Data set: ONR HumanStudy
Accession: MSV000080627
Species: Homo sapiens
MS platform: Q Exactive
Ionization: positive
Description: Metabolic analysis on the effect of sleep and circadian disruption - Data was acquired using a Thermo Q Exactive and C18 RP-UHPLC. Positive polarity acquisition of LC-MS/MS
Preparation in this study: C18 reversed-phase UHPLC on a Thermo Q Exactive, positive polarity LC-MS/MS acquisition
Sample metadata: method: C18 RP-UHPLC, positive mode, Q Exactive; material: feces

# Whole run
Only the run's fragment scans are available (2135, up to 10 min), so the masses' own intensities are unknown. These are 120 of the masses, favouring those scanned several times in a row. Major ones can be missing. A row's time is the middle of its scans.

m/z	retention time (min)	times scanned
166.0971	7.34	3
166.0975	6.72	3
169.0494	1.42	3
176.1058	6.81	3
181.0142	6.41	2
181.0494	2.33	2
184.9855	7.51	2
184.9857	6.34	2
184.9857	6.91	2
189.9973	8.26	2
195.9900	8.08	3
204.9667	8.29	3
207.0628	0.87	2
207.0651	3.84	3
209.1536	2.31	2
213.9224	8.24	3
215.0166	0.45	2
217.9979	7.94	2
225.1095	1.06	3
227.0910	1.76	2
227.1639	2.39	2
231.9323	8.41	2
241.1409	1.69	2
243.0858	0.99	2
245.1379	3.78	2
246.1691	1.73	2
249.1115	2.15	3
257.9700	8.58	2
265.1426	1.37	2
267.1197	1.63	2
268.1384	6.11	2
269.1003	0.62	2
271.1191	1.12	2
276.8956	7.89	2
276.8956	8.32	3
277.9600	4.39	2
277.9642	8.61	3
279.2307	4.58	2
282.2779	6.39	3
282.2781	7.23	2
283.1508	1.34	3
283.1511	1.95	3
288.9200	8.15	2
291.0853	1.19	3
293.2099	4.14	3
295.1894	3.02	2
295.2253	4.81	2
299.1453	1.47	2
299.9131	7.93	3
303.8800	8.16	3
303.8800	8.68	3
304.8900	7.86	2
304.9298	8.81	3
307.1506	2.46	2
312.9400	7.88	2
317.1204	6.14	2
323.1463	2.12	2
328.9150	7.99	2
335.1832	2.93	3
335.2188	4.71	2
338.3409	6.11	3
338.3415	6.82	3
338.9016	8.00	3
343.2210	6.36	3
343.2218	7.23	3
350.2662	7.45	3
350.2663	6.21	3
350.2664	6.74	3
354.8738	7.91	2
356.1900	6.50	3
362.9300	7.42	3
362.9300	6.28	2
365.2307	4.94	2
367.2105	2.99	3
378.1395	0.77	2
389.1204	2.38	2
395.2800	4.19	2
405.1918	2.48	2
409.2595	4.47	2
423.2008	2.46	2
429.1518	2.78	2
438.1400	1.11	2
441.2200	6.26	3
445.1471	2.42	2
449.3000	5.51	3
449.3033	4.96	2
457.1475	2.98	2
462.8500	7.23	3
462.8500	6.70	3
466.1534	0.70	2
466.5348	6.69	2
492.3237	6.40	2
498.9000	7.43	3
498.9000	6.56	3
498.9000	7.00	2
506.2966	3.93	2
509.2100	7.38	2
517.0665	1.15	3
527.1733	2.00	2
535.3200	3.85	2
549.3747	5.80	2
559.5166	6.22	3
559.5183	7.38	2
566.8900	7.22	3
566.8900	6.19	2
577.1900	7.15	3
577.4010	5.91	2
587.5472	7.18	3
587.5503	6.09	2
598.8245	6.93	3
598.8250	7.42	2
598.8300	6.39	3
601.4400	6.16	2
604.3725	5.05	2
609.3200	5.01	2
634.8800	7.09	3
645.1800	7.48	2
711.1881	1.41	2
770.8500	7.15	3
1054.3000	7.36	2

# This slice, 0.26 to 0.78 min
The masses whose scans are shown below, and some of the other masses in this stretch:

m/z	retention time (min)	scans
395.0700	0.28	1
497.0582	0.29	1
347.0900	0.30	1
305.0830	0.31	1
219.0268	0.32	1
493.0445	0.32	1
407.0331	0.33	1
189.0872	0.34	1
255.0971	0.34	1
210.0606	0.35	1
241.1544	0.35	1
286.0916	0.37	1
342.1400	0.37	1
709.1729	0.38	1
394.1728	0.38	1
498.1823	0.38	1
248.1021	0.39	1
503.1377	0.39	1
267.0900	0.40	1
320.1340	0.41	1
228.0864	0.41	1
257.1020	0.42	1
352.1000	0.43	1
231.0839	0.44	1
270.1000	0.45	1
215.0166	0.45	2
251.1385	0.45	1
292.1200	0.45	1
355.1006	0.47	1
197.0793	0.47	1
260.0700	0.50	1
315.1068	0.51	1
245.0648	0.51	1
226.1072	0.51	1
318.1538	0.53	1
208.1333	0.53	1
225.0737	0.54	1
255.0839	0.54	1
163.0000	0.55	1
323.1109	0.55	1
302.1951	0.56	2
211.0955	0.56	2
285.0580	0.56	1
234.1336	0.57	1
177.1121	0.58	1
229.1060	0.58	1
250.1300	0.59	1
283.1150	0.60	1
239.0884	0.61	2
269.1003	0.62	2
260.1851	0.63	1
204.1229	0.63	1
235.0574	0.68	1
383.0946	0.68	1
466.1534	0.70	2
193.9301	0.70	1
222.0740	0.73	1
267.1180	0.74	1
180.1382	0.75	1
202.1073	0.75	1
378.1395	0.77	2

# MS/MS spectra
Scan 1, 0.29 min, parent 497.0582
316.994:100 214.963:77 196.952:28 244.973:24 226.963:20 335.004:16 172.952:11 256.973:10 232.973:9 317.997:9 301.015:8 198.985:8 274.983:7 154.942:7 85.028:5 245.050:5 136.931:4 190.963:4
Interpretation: Likely inorganic or metal-containing ion. Estimated probability 0.80.

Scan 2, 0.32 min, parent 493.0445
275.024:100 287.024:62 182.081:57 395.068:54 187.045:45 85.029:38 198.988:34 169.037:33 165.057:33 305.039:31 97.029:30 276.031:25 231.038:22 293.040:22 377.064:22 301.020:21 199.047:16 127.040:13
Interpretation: Mass differences fit H3PO4 to 395.068. Low-mass fragments fit 85.029 C4H5O2+.

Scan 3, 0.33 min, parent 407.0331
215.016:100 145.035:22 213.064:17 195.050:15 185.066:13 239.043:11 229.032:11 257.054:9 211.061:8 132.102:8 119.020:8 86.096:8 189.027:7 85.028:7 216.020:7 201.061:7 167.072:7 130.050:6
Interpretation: Low-mass fragments fit 130.050 C5H8NO3+, 86.096 C5H12N+, 85.028 C4H5O2+. Ranked ion formulas (unconfirmed): C12H15N4O8S2+ 0.15.

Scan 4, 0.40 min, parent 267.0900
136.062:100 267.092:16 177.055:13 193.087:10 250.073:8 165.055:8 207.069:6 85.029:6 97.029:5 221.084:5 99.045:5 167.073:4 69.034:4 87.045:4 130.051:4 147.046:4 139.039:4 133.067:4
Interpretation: Ranked ion formulas (unconfirmed): C11H15N4O2S+ 0.52; C13H16ClN2O2+ 0.42. If right, neutral C11H14N4O2S, [M+H]+. Under C11H15N4O2S+: fragment formulas: 221.084 C10H13N4S+, 207.069 C9H11N4S+, 99.045 C5H7O2+, 97.029 C5H5O2+, 87.045 C4H7O2+, 85.029 C4H5O2+, 69.034 C4H5O+.

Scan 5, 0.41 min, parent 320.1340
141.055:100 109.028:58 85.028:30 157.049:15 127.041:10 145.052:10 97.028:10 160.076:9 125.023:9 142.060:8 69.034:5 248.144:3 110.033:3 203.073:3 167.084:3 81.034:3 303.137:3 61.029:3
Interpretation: C13H22NO8+; most likely C13H18O8 as [M+NH4]+. No structure assigned. Estimated probability 0.99. Likely class: Organooxygen compounds.
Structure candidates for C13H18O8 [M+NH4]+, most likely first: 26% Methoxybenzenediol + O-Hex, COc1cc(O)ccc1OC1OC(CO)C(O)C(O)C1O; 13% COc1cc(O)cc(OC2OC(CO)C(O)C(O)C2O)c1; 12% Tachioside, COc1cc(OC2OC(CO)C(O)C(O)C2O)ccc1O; 7% COc1ccc(O)c(OC2OC(CO)C(O)C(O)C2O)c1; 6% COc1c(O)cccc1OC1OC(CO)C(O)C(O)C1O; 36% not listed
Peak assignments: 160.076: C10H10NO+; 157.049: C7H9O4+ (loss of C6H13NO4); 141.055: C7H9O3+ (loss of C6H13NO5); 125.023: C6H5O3+ (loss of C7H17NO5); 109.028: C6H5O2+; 97.028: C5H5O2+; 85.028: C4H5O2+; 69.034: C4H5O+

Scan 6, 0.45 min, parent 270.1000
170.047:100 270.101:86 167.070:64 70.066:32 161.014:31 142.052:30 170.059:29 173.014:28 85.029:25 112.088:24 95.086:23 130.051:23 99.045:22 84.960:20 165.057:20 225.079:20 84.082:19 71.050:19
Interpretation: Mass differences fit CH3NO to 225.079. Low-mass fragments fit 99.045 C5H7O2+, 95.086 C7H11+, 85.029 C4H5O2+, 84.082 C5H10N+, 70.066 C4H8N+.

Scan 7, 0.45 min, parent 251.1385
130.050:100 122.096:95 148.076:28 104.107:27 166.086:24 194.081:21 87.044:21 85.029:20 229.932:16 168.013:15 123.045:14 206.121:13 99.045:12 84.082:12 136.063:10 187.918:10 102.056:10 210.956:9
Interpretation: Tentative composition C13H19N2O3+. Estimated probability 0.57.
Peak assignments: 194.081: C10H12NO3+ (loss of C3H7N); 166.086: C9H12NO2+ (loss of C4H7NO); 148.076: C9H10NO+ (loss of C4H9NO2); 130.050: C5H8NO3+ (loss of C8H11N); 122.096: C8H12N+ (loss of C5H7NO3); 104.107: C5H14NO+ (loss of C8H5NO2); 102.056: C4H8NO2+ (loss of C9H11NO); 99.045: C5H7O2+ (loss of C8H12N2O); 87.044: C4H7O2+ (loss of C9H12N2O); 85.029: C4H5O2+ (loss of C9H14N2O); 84.082: C5H10N+ (loss of C8H9NO3)

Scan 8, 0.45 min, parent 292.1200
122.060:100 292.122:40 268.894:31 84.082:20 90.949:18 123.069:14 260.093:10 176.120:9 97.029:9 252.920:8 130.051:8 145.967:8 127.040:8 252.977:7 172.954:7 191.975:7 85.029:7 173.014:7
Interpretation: Mass differences fit CH4O to 260.093. Low-mass fragments fit 85.029 C4H5O2+, 84.082 C5H10N+.

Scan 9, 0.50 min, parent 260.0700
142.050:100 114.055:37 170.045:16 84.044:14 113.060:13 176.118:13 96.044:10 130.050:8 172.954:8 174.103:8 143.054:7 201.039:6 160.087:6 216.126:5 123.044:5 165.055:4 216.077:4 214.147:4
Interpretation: Low-mass fragments fit 142.050 C6H8NO3+, 130.050 C5H8NO3+, 114.055 C5H8NO2+, 84.044 C4H6NO+. Ranked ion formulas (unconfirmed): C9H14N3O4S+ 0.29.

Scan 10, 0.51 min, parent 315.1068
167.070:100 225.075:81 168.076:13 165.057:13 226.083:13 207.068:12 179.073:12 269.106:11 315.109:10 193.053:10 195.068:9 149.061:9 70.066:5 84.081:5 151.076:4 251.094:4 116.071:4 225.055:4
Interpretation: Low-mass fragments fit 84.081 C5H10N+, 70.066 C4H8N+.

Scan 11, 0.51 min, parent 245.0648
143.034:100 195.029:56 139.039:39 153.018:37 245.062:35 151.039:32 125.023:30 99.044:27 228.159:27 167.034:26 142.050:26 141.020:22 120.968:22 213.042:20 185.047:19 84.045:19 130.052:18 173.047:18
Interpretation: Tentative composition C10H13O7+. Another ion of the same compound would help confirm this. Estimated probability 0.83.
Peak assignments: 195.029: C9H7O5+; 167.034: C8H7O4+ (loss of C2H6O3); 153.018: C7H5O4+ (loss of C3H8O3); 151.039: C8H7O3+ (loss of C2H6O4); 143.034: C6H7O4+ (loss of C4H6O3); 139.039: C7H7O3+ (loss of C3H6O4); 125.023: C6H5O3+ (loss of C4H8O4); 99.044: C5H7O2+ (loss of C5H6O5)

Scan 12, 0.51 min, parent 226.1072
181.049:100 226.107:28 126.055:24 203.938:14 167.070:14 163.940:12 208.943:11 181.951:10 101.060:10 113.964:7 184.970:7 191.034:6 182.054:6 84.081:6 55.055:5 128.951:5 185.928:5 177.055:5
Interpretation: C11H16NO4+; most likely C11H15NO4 as [M+H]+. No structure assigned. Estimated probability 0.84.
Peak assignments: 226.107: C11H16NO4+ precursor; 181.049: C9H9O4+ (loss of C2H7N); 177.055: C10H9O3+; 167.070: C9H11O3+ (loss of C2H5NO); 126.055: C6H8NO2+ (loss of C5H8O2); 101.060: C5H9O2+ (loss of C6H7NO2); 84.081: C5H10N+ (loss of C6H6O4); 55.055: C4H7+ (loss of C7H9NO4)

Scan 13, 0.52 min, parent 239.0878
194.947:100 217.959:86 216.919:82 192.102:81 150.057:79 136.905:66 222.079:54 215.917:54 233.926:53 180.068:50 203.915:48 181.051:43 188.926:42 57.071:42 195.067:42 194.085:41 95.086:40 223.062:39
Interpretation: Low-mass fragments fit 95.086 C7H11+, 57.071 C4H9+.

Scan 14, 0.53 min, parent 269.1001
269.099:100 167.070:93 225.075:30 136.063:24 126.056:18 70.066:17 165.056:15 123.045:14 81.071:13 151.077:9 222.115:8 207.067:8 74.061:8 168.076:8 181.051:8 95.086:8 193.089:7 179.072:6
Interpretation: Low-mass fragments fit 95.086 C7H11+, 81.071 C6H9+, 74.061 C3H8NO+, 70.066 C4H8N+.

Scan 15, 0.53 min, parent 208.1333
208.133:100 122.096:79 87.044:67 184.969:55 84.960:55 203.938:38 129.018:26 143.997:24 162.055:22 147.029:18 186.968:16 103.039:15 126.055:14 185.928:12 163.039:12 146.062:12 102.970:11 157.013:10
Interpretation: Tentative composition C12H18NO2+. This scan alone may not settle the call. Much of the strong signal is not assigned to this ion.

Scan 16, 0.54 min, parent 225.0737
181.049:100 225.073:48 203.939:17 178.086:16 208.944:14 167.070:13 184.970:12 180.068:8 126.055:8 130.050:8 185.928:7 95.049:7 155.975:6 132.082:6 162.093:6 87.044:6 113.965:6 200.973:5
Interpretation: Low-mass fragments fit 130.050 C5H8NO3+, 87.044 C4H7O2+. Ranked ion formulas (unconfirmed): C11H13O5+ 0.17.

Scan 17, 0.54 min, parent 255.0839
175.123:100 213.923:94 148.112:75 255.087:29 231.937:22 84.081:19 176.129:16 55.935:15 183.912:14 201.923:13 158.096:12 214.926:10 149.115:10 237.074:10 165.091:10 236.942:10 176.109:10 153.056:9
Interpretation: Mass differences fit H2O to 237.074. Low-mass fragments fit 84.081 C5H10N+.

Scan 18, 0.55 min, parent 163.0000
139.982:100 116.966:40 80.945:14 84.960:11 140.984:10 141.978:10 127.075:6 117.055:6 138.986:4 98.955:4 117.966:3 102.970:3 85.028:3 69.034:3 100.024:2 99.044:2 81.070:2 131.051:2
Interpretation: Likely inorganic or metal-containing ion. Estimated probability 0.80.

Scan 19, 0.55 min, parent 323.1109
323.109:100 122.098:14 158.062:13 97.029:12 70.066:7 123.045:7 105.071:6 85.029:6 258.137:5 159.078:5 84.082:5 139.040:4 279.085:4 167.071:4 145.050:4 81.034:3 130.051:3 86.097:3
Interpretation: Low-mass fragments fit 123.045 C7H7O2+, 122.098 C8H12N+, 105.071 C8H9+, 86.097 C5H12N+, 85.029 C4H5O2+, 84.082 C5H10N+, 70.066 C4H8N+.

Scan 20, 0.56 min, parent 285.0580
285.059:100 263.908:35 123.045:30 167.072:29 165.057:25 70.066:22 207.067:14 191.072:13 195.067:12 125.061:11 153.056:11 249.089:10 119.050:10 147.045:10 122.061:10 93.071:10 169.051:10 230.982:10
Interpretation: Low-mass fragments fit 125.061 C7H9O2+, 122.061 C7H8NO+, 70.066 C4H8N+.

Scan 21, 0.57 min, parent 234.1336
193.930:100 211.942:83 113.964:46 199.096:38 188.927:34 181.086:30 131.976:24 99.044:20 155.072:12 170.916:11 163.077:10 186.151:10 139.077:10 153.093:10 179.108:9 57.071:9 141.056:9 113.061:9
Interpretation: Composition C10H20NO5+; not identified further. This scan alone may not settle the call. Much of the strong signal is not assigned to this ion.

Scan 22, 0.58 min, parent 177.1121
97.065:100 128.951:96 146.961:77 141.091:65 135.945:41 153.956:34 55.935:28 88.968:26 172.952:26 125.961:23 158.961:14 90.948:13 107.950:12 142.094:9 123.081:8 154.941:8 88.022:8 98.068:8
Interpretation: C8H17O4+; most likely C8H16O4 as [M+H]+. No structure assigned. Much of the strong signal is not assigned to this ion.

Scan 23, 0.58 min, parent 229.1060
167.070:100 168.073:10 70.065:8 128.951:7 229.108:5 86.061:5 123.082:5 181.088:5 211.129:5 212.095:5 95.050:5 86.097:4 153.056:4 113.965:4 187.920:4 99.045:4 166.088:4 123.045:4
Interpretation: C11H17O5+; most likely C11H16O5 as [M+H]+. No structure assigned. This scan alone may not settle the call. Estimated probability 0.82.
Structure candidates for C11H16O5 [M+H]+, most likely first: 26% chlamydospordiol, COc1cc(=O)oc(C(C)C(C)O)c1CO; 74% not listed
Peak assignments: 229.108: C11H17O5+ precursor; 167.070: C9H11O3+ (loss of C2H6O2); 99.045: C5H7O2+ (loss of C6H10O3); 95.050: C6H7O+ (loss of C5H10O4)

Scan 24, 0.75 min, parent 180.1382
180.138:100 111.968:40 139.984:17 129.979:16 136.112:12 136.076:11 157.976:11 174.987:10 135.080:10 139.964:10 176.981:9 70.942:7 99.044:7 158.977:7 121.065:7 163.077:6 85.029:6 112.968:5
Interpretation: Tentative composition C11H18NO+.

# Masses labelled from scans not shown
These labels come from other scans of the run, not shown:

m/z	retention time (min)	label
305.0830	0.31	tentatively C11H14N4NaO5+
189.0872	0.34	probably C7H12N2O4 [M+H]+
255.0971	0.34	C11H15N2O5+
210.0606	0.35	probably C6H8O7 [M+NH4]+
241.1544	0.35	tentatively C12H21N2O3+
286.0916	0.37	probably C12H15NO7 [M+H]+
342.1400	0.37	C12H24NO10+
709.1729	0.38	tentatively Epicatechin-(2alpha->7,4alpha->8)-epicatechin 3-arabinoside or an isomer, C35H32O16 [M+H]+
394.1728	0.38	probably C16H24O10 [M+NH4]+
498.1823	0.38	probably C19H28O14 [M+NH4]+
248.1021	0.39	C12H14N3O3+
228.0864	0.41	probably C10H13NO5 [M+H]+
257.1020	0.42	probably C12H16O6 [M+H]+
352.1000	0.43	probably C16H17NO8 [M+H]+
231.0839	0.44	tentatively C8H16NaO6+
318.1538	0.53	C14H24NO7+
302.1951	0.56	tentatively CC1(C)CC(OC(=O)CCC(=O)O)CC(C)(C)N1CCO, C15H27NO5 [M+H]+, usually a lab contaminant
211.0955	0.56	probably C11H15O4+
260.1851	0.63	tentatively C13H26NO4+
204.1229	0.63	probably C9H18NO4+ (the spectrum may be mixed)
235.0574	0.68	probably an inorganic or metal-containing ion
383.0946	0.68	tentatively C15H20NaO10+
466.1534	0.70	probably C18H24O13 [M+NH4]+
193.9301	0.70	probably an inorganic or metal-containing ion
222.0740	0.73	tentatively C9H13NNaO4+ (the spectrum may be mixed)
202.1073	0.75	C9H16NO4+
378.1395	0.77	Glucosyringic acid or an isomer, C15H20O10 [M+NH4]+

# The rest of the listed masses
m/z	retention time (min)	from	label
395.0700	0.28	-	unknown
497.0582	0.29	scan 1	probably an inorganic or metal-containing ion
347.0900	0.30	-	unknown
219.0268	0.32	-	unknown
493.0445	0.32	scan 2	unknown
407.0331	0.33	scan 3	unknown
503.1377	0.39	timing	probably [M+Na]+ of the molecule that gives 498.1823 (C19H28O14)
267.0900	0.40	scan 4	unknown
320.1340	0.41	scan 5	probably C13H18O8 [M+NH4]+
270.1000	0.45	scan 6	unknown
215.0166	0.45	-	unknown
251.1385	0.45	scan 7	tentatively C13H19N2O3+
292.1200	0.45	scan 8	unknown
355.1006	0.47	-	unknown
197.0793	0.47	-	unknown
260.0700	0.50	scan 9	unknown
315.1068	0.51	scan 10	unknown
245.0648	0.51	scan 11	tentatively C10H13O7+
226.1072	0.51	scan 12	probably C11H15NO4 [M+H]+
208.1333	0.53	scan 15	tentatively C12H18NO2+ (the spectrum may be mixed)
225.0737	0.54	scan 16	unknown
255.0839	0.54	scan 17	unknown
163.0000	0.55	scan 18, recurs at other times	probably an inorganic or metal-containing ion (perhaps background, or a peak's tail)
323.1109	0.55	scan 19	unknown
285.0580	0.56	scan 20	unknown
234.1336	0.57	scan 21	probably C10H20NO5+ (the spectrum may be mixed)
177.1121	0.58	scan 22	probably C8H16O4 [M+H]+ (the spectrum may be mixed)
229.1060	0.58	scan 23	probably C11H16O5 [M+H]+
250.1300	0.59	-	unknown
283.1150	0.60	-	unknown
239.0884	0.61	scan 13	unknown
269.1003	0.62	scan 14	unknown
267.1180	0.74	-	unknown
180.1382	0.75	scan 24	tentatively C11H18NO+

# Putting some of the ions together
- At 0.38 min, 2 masses probably come from one molecule, C19H28O14: 498.1823 [M+NH4]+ and 503.1377 [M+Na]+.